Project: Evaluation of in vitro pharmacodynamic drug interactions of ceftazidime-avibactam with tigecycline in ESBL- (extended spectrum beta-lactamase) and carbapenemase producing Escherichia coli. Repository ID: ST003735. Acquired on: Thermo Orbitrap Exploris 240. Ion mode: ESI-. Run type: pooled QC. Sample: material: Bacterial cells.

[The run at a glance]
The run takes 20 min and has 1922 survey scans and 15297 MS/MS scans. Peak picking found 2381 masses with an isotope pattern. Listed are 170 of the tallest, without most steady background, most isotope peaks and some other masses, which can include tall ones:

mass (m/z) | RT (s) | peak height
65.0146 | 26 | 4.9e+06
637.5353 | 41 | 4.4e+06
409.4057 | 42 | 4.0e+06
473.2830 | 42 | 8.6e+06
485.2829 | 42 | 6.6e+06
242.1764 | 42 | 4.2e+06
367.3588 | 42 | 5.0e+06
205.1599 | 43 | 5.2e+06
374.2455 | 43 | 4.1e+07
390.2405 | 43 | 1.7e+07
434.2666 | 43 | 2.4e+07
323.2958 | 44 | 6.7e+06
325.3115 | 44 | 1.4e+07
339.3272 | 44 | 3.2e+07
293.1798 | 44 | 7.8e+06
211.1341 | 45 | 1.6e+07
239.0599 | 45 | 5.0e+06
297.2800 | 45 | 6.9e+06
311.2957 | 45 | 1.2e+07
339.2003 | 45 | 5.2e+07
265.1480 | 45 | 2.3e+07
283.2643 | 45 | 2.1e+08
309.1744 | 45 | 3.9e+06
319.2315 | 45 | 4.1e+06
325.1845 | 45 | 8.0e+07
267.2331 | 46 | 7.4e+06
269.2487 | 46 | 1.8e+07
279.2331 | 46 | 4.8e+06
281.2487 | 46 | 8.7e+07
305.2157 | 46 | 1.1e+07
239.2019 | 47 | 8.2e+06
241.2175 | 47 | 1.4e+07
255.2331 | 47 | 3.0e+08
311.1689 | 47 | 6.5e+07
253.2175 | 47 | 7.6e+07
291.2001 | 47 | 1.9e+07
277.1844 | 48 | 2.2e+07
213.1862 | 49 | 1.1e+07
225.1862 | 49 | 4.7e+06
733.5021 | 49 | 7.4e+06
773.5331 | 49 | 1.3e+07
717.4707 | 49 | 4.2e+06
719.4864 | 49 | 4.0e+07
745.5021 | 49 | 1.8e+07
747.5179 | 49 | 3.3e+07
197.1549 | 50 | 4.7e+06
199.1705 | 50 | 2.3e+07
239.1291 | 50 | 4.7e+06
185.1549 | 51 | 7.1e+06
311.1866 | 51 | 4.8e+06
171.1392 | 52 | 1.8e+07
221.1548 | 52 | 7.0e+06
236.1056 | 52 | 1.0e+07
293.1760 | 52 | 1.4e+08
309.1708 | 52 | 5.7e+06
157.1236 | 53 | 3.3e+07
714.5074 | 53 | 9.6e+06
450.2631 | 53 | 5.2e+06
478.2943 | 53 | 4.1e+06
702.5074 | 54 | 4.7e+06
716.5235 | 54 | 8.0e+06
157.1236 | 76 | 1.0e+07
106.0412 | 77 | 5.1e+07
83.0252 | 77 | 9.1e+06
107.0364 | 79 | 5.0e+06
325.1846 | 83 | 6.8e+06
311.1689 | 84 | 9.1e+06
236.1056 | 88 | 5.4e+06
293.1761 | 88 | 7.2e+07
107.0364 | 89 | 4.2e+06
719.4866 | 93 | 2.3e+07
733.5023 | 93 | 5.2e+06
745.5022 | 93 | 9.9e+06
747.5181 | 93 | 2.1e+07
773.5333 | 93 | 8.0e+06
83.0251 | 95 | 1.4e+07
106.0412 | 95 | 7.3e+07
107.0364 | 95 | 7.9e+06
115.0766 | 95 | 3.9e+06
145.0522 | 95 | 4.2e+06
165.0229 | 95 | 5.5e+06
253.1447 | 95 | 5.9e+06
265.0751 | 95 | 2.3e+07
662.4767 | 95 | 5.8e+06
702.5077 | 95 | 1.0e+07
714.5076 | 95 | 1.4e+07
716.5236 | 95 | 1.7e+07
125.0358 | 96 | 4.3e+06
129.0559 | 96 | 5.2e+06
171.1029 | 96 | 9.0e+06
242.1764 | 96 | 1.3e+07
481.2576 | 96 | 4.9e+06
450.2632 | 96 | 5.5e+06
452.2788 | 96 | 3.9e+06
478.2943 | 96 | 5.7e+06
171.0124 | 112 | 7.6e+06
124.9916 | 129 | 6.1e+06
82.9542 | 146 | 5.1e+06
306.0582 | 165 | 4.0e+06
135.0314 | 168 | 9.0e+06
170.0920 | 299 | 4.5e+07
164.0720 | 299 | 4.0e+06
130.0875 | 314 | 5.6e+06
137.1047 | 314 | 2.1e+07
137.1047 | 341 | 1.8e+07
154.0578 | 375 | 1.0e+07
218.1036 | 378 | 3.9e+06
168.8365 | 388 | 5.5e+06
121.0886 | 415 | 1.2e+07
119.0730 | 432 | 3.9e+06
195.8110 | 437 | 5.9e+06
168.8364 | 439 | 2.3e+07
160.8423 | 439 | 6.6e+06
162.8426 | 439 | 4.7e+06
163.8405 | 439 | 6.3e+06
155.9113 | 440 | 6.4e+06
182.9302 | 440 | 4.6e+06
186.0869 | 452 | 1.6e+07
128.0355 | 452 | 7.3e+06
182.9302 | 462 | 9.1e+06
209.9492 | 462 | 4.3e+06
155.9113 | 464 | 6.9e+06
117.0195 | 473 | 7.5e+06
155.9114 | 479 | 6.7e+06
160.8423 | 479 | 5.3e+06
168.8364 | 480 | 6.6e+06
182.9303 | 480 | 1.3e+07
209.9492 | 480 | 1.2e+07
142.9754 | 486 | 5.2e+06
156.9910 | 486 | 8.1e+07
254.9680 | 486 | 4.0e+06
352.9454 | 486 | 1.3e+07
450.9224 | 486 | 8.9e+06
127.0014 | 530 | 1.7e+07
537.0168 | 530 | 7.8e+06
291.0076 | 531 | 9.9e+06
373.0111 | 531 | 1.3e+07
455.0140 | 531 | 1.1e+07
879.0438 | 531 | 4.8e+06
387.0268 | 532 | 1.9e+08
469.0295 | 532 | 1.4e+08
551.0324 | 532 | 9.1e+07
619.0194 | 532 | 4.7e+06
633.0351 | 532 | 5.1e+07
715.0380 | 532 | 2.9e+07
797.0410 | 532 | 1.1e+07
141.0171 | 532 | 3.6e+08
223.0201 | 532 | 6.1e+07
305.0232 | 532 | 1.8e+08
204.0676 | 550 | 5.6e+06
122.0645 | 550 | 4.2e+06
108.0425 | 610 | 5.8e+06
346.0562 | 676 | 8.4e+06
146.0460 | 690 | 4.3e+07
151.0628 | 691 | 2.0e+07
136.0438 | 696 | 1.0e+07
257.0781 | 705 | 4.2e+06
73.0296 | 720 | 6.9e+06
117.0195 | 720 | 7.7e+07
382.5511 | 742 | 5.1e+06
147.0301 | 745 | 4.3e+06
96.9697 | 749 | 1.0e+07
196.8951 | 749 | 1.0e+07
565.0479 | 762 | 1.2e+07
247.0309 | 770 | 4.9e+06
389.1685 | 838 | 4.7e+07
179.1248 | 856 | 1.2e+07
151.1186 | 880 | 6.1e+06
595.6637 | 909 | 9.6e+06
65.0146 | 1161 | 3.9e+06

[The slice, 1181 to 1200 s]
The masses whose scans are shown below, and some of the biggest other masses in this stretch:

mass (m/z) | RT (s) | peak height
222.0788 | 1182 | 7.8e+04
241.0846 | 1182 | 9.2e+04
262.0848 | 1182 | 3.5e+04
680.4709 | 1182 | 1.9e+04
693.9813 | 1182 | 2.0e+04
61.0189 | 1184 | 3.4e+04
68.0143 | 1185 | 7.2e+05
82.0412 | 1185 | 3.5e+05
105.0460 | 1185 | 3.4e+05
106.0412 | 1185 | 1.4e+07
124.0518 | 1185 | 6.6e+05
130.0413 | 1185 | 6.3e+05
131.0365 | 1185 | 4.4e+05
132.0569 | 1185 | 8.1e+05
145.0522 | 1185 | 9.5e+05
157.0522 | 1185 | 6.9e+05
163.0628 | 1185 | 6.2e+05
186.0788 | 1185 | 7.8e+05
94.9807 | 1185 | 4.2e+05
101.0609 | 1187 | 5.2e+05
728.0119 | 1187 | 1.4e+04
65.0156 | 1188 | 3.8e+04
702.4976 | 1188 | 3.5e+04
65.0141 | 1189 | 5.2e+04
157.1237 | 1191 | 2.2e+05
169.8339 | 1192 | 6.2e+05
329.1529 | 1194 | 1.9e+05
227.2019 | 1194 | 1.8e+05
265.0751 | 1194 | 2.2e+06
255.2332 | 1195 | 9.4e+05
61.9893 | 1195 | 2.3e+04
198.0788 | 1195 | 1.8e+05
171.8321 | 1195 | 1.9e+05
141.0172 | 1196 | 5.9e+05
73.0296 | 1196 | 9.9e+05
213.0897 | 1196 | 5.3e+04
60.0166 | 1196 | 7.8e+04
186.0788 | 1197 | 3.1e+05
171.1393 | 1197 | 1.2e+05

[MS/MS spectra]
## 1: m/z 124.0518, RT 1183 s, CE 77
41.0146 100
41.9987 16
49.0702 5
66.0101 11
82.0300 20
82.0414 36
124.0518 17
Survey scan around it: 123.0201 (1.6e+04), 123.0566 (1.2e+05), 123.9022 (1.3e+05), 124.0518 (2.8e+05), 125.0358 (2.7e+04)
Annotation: The ion is C5H6N3O-. Estimated probability 1.00.
Peak formulas, by exact mass: 124.0518 C5H6N3O- precursor; 82.0414 C3H4N3-; 82.0300 C4H4NO-; 41.9987 CNO-

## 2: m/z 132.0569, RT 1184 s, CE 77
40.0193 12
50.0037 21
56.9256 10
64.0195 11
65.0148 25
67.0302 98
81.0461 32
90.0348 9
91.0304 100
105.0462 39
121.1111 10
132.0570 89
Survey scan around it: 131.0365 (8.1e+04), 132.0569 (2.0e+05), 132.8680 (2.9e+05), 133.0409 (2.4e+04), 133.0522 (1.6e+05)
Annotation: The ion is C7H6N3-. Estimated probability 1.00.
Peak formulas, by exact mass: 132.0570 C7H6N3- precursor; 105.0462 C6H5N2-; 91.0304 C5H3N2-; 90.0348 C6H4N-; 67.0302 C3H3N2-; 65.0148 C3HN2-; 64.0195 C4H2N-; 50.0037 C3N-; 40.0193 C2H2N-

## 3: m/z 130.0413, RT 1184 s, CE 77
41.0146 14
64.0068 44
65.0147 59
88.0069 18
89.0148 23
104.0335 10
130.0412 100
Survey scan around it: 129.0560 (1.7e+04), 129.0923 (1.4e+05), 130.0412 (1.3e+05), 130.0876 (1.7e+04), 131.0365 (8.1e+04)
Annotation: The ion is C7H4N3-. Estimated probability 1.00.
Peak formulas, by exact mass: 130.0412 C7H4N3- precursor; 65.0147 C3HN2-; 64.0068 C3N2-•

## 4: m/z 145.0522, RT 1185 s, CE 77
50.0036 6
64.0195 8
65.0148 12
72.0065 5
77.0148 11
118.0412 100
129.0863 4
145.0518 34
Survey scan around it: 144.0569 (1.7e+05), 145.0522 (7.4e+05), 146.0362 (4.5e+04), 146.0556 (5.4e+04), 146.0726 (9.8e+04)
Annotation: Ion C7H5N4-, likely [M-H]- of C7H6N4; structure open. Estimated probability 0.99.
Peak formulas, by exact mass: 145.0518 C7H5N4- precursor; 118.0412 C6H4N3-; 77.0148 C4HN2-; 65.0148 C3HN2-; 64.0195 C4H2N-; 50.0036 C3N-

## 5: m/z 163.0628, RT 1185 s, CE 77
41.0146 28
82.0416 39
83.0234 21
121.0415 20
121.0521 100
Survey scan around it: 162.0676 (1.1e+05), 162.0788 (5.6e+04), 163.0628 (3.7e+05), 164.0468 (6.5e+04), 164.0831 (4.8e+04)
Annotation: Ion C7H7N4O-, likely [M-H]- of C7H8N4O; structure open. Estimated probability 0.96.
Peak formulas, by exact mass: 121.0521 C5H5N4-; 121.0415 C6H5N2O-; 82.0416 C3H4N3-
Chance of each structure for C7H8N4O [M-H]-: 2,5-dimethyl-1H-[1,2,4]triazolo[1,5-a]pyrimidin-7-one, Cc1cc(=O)n2[nH]c(C)nc2n1 (0.12); 5-methyl-3-(5-methyl-1H-1,2,4-triazol-3-yl)-1,2-oxazole, Cc1nc(-c2cc(C)on2)n[nH]1 (0.04); none of these (0.84)

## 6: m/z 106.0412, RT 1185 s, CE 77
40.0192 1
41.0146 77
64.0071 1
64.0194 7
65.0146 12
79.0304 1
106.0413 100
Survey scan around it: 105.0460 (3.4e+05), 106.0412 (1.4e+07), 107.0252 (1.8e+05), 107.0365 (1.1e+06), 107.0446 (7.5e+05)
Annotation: The ion is C5H4N3-. Estimated probability 1.00.
Peak formulas, by exact mass: 106.0413 C5H4N3- precursor; 65.0146 C3HN2-; 64.0194 C4H2N-

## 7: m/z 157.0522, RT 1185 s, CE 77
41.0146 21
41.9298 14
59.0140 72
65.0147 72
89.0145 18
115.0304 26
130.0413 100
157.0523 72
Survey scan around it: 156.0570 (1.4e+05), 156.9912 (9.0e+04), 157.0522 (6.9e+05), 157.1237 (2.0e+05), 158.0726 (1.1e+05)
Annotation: Ion C8H5N4-, likely [M-H]- of C8H6N4; structure open. Estimated probability 0.92.
Peak formulas, by exact mass: 157.0523 C8H5N4- precursor; 130.0413 C7H4N3-; 65.0147 C3HN2-
Chance of each structure for C8H6N4 [M-H]-: [3-(cyanoamino)phenyl]cyanamide, N#CNc1cccc(NC#N)c1 (0.06); [2-(cyanoamino)phenyl]cyanamide, N#CNc1ccccc1NC#N (0.06); quinoxaline-2,3-diimine, N=C1N=c2ccccc2=NC1=N (0.05); [4-(cyanoamino)phenyl]cyanamide, N#CNc1ccc(NC#N)cc1 (0.04); none of these (0.79)

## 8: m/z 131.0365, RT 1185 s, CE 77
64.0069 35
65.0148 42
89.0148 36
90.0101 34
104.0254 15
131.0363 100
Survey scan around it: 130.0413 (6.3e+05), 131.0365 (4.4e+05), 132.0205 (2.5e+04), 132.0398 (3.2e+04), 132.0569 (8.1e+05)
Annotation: The ion is C6H3N4-. Estimated probability 1.00. Likely class: Organonitrogen compounds.
Peak formulas, by exact mass: 131.0363 C6H3N4- precursor; 90.0101 C4N3-; 65.0148 C3HN2-; 64.0069 C3N2-•

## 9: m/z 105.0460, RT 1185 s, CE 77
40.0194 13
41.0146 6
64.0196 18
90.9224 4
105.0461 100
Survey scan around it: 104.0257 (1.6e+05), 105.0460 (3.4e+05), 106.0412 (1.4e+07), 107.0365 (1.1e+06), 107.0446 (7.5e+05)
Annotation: The ion is C6H5N2-. Estimated probability 0.98.
Peak formulas, by exact mass: 105.0461 C6H5N2- precursor; 64.0196 C4H2N-; 40.0194 C2H2N-

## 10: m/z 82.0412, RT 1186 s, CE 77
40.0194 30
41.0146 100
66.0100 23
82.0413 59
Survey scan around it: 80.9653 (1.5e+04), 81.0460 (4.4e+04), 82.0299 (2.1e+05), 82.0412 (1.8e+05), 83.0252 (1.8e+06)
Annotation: The ion is C3H4N3-. Estimated probability 1.00.
Peak formulas, by exact mass: 82.0413 C3H4N3- precursor; 40.0194 C2H2N-

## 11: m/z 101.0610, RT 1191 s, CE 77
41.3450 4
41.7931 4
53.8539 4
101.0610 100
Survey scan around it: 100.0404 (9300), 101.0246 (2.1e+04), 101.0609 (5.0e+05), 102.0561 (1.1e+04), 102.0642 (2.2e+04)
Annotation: The ion is C5H9O2-. This scan alone may not settle the call.

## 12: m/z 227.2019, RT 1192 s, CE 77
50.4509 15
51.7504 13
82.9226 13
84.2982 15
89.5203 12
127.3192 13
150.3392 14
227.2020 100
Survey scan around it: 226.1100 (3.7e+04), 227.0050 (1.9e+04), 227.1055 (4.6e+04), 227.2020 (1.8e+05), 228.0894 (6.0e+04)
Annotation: The ion is C14H27O2-. This scan alone may not settle the call.

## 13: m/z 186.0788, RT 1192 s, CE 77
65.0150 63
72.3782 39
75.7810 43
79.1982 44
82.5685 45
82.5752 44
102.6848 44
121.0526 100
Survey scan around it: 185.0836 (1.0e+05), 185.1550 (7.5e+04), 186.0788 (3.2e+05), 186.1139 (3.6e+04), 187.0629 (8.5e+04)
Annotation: The ion is C9H8N5-. Some main peaks are unassigned, so the spectrum may be mixed.

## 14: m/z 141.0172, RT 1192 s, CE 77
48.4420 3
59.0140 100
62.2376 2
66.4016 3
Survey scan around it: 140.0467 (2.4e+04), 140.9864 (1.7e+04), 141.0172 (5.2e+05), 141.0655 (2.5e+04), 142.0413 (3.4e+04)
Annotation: Tentative composition C4H6NaO4-. This ion alone may not settle the call. Estimated probability 0.63.
Peak formulas, by exact mass: 59.0140 C2H3O2-

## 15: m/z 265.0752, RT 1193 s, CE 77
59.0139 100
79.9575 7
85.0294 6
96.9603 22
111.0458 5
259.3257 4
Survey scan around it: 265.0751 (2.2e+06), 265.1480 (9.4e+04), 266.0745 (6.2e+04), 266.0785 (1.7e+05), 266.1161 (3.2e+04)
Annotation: The ion is C10H17O6S-. This scan alone may not settle the call. Estimated probability 0.93.
Peak formulas, by exact mass: 111.0458 C6H7O2-; 96.9603 HO4S-; 85.0294 C4H5O2-; 59.0139 C2H3O2-

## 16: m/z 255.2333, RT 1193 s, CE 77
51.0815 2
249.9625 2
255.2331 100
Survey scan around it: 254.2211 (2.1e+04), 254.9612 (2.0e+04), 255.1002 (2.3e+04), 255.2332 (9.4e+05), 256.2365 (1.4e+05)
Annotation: The ion is C16H31O2-. This scan alone may not settle the call.

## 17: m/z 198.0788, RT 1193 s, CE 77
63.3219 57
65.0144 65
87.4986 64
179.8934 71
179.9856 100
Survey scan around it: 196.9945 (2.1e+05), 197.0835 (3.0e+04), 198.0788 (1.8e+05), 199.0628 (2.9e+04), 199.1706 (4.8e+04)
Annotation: The ion is C10H8N5-. This scan alone may not settle the call. Some main peaks are unassigned, so the spectrum may be mixed.

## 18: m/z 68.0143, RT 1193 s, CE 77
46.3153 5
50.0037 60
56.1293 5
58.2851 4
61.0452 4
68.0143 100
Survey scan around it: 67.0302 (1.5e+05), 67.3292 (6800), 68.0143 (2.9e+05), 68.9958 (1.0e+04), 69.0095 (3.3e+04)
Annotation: Ion C3H2NO-, likely [M-H]- of C3H3NO; structure open. This scan alone may not settle the call. Estimated probability 0.83.
Peak formulas, by exact mass: 68.0143 C3H2NO- precursor; 50.0037 C3N-
Chance of each structure for C3H3NO [M-H]-: 2-aminocycloprop-2-en-1-one, Nc1cc1=O (0.12); Propiolamide, C#CC(N)=O (0.04); 2-hydroxyprop-2-enenitrile, C=C(O)C#N (0.03); none of these (0.81)

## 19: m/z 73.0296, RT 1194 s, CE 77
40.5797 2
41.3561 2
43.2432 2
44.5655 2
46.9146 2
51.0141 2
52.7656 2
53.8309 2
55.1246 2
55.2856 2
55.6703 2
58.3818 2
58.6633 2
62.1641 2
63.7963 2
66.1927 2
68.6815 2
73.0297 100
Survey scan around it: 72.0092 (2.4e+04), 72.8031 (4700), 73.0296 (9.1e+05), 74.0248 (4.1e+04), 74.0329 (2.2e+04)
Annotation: The ion is C3H5O2-. This scan alone may not settle the call.

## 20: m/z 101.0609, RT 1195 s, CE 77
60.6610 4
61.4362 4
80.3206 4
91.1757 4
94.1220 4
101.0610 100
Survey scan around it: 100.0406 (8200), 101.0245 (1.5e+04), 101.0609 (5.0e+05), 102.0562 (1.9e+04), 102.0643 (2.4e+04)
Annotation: The ion is C5H9O2-. This scan alone may not settle the call.

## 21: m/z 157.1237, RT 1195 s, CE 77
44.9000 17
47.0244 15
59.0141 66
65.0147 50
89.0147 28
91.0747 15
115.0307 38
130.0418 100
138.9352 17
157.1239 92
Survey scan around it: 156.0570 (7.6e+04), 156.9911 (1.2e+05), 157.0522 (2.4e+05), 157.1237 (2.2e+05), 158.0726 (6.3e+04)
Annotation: Ion C9H17O2-, likely [M-H]- of C9H18O2; structure open. Some main peaks are unassigned, so the spectrum may be mixed. The spectrum may be mixed.

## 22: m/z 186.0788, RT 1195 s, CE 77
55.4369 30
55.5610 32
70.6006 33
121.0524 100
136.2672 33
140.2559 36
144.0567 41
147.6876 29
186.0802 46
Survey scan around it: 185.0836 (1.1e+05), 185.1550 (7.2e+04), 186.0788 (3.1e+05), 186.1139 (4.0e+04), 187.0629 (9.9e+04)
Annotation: Ion C9H8N5-, likely [M-H]- of C9H9N5; structure open. Some main peaks are unassigned, so the spectrum may be mixed.

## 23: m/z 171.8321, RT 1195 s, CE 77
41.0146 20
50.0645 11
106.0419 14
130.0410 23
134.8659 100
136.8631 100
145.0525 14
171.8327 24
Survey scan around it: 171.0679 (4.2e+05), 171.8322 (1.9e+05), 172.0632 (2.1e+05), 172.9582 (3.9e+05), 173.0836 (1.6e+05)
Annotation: No formula scored well. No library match. The spectrum may be mixed.

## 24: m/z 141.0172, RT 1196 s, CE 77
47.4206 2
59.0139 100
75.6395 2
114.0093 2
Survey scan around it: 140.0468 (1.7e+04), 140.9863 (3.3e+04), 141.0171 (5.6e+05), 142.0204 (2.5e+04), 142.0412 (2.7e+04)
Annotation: Tentative composition C4H6NaO4-. This ion alone may not settle the call. Estimated probability 0.77.
Peak formulas, by exact mass: 59.0139 C2H3O2-

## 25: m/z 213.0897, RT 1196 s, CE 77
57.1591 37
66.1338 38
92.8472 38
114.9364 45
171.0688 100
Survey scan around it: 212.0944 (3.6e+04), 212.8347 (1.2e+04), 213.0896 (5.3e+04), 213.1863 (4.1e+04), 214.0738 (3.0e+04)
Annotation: Tentative composition C10H9N6-. This scan alone may not settle the call. The spectrum may be mixed.

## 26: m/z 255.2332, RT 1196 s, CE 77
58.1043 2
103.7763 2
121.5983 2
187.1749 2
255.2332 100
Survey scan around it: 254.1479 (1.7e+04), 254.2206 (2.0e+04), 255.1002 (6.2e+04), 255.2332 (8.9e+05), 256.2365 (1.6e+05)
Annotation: The ion is C16H31O2-. This scan alone may not settle the call.

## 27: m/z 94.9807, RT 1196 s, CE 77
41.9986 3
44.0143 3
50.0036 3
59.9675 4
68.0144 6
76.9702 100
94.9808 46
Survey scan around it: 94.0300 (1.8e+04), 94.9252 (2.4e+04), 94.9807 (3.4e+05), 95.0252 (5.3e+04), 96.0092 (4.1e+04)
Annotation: The ion is CH3O3S-. This scan alone may not settle the call. Estimated probability 0.90.
Peak formulas, by exact mass: 94.9808 CH3O3S- precursor; 76.9702 CHO2S-
Chance of each structure for CH4O3S [M-H]-: Methanesulfonic acid, CS(=O)(=O)O (0.19); C=S(=O)(O)O (0.03); none of these (0.78)

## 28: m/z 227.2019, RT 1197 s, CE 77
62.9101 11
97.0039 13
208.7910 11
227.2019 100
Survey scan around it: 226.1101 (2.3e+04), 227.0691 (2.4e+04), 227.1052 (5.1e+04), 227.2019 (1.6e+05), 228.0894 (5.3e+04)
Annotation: The ion is C14H27O2-.

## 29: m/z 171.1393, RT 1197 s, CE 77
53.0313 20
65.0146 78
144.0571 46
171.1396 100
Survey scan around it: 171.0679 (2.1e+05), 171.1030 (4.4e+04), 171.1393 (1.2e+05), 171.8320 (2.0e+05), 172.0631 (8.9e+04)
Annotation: The ion is C10H19O2-. The spectrum may be mixed.

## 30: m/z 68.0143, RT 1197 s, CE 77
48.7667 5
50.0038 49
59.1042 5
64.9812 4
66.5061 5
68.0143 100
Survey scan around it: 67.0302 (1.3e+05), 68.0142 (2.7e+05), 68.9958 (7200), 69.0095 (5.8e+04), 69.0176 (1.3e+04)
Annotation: Ion C3H2NO-, likely [M-H]- of C3H3NO; structure open. Estimated probability 0.92.
Peak formulas, by exact mass: 68.0143 C3H2NO- precursor; 50.0038 C3N-

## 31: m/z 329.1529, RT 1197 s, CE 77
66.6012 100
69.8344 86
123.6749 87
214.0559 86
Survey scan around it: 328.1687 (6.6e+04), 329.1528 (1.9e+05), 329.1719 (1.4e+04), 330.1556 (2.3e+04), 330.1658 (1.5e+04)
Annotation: Tentative composition C17H26ClO4-. This scan alone may not settle the call. Some main peaks are unassigned, so the spectrum may be mixed.

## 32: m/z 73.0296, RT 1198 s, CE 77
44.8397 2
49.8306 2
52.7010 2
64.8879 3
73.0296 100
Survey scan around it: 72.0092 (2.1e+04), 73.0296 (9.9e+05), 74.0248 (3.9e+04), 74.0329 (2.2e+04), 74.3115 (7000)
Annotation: The ion is C3H5O2-. This scan alone may not settle the call.

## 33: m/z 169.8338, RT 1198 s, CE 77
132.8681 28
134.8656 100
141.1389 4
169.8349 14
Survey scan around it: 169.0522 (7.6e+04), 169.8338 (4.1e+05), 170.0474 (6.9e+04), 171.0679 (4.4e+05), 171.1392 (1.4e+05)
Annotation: Reads as inorganic or metal-containing ion. This scan alone may not settle the call. Estimated probability 0.78.

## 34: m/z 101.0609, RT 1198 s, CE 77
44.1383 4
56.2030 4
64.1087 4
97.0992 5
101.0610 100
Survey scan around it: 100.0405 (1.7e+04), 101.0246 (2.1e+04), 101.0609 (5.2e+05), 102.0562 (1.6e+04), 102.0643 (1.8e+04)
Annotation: The ion is C5H9O2-. This scan alone may not settle the call.

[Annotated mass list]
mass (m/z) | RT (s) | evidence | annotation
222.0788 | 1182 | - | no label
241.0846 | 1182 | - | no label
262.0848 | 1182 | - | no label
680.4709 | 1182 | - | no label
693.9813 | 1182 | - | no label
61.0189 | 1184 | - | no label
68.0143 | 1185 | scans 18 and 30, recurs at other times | probably C3H3NO [M-H]- (perhaps background, or a peak's tail)
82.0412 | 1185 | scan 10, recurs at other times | C3H4N3- (perhaps background, or a peak's tail)
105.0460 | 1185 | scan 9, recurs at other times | C6H5N2- (perhaps background, or a peak's tail)
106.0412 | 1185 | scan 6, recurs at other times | C5H4N3- (perhaps background, or a peak's tail)
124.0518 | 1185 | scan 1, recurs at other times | C5H6N3O- (perhaps background, or a peak's tail)
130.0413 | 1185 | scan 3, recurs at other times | C7H4N3- (perhaps background, or a peak's tail)
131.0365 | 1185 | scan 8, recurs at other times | C6H3N4- (perhaps background, or a peak's tail)
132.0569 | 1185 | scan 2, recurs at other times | C7H6N3- (perhaps background, or a peak's tail)
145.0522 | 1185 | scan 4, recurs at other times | probably C7H6N4 [M-H]- (perhaps background, or a peak's tail)
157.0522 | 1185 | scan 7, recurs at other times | probably C8H6N4 [M-H]- (perhaps background, or a peak's tail)
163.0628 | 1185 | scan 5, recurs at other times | probably C7H8N4O [M-H]- (perhaps background, or a peak's tail)
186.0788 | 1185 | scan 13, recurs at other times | probably C9H8N5- (the spectrum may be mixed) (perhaps background, or a peak's tail)
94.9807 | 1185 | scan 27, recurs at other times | probably CH3O3S- (perhaps background, or a peak's tail)
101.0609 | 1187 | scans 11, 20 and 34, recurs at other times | probably C5H9O2- (perhaps background, or a peak's tail)
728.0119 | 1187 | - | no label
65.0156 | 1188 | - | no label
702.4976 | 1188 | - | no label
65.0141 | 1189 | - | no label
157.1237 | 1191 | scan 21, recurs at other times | probably C9H18O2 [M-H]- (the spectrum may be mixed) (perhaps background, or a peak's tail)
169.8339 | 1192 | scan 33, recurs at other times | probably an inorganic or metal-containing ion (perhaps background, or a peak's tail)
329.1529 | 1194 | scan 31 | tentatively C17H26ClO4- (the spectrum may be mixed)
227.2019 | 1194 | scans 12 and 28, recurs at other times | probably C14H27O2- (perhaps background, or a peak's tail)
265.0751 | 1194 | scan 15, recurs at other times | probably C10H17O6S- (perhaps background, or a peak's tail)
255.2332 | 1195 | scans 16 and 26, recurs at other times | probably C16H31O2- (perhaps background, or a peak's tail)
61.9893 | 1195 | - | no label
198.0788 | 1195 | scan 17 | probably C10H8N5- (the spectrum may be mixed)
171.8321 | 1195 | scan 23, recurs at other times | no label (perhaps background, or a peak's tail)
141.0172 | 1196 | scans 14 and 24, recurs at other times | tentatively C4H6NaO4- (perhaps background, or a peak's tail)
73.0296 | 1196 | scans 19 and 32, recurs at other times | probably C3H5O2- (perhaps background, or a peak's tail)
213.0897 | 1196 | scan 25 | tentatively C10H9N6- (the spectrum may be mixed)
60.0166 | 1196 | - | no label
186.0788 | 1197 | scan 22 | probably C9H9N5 [M-H]- (the spectrum may be mixed)
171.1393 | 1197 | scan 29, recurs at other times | probably C10H19O2- (the spectrum may be mixed) (perhaps background, or a peak's tail)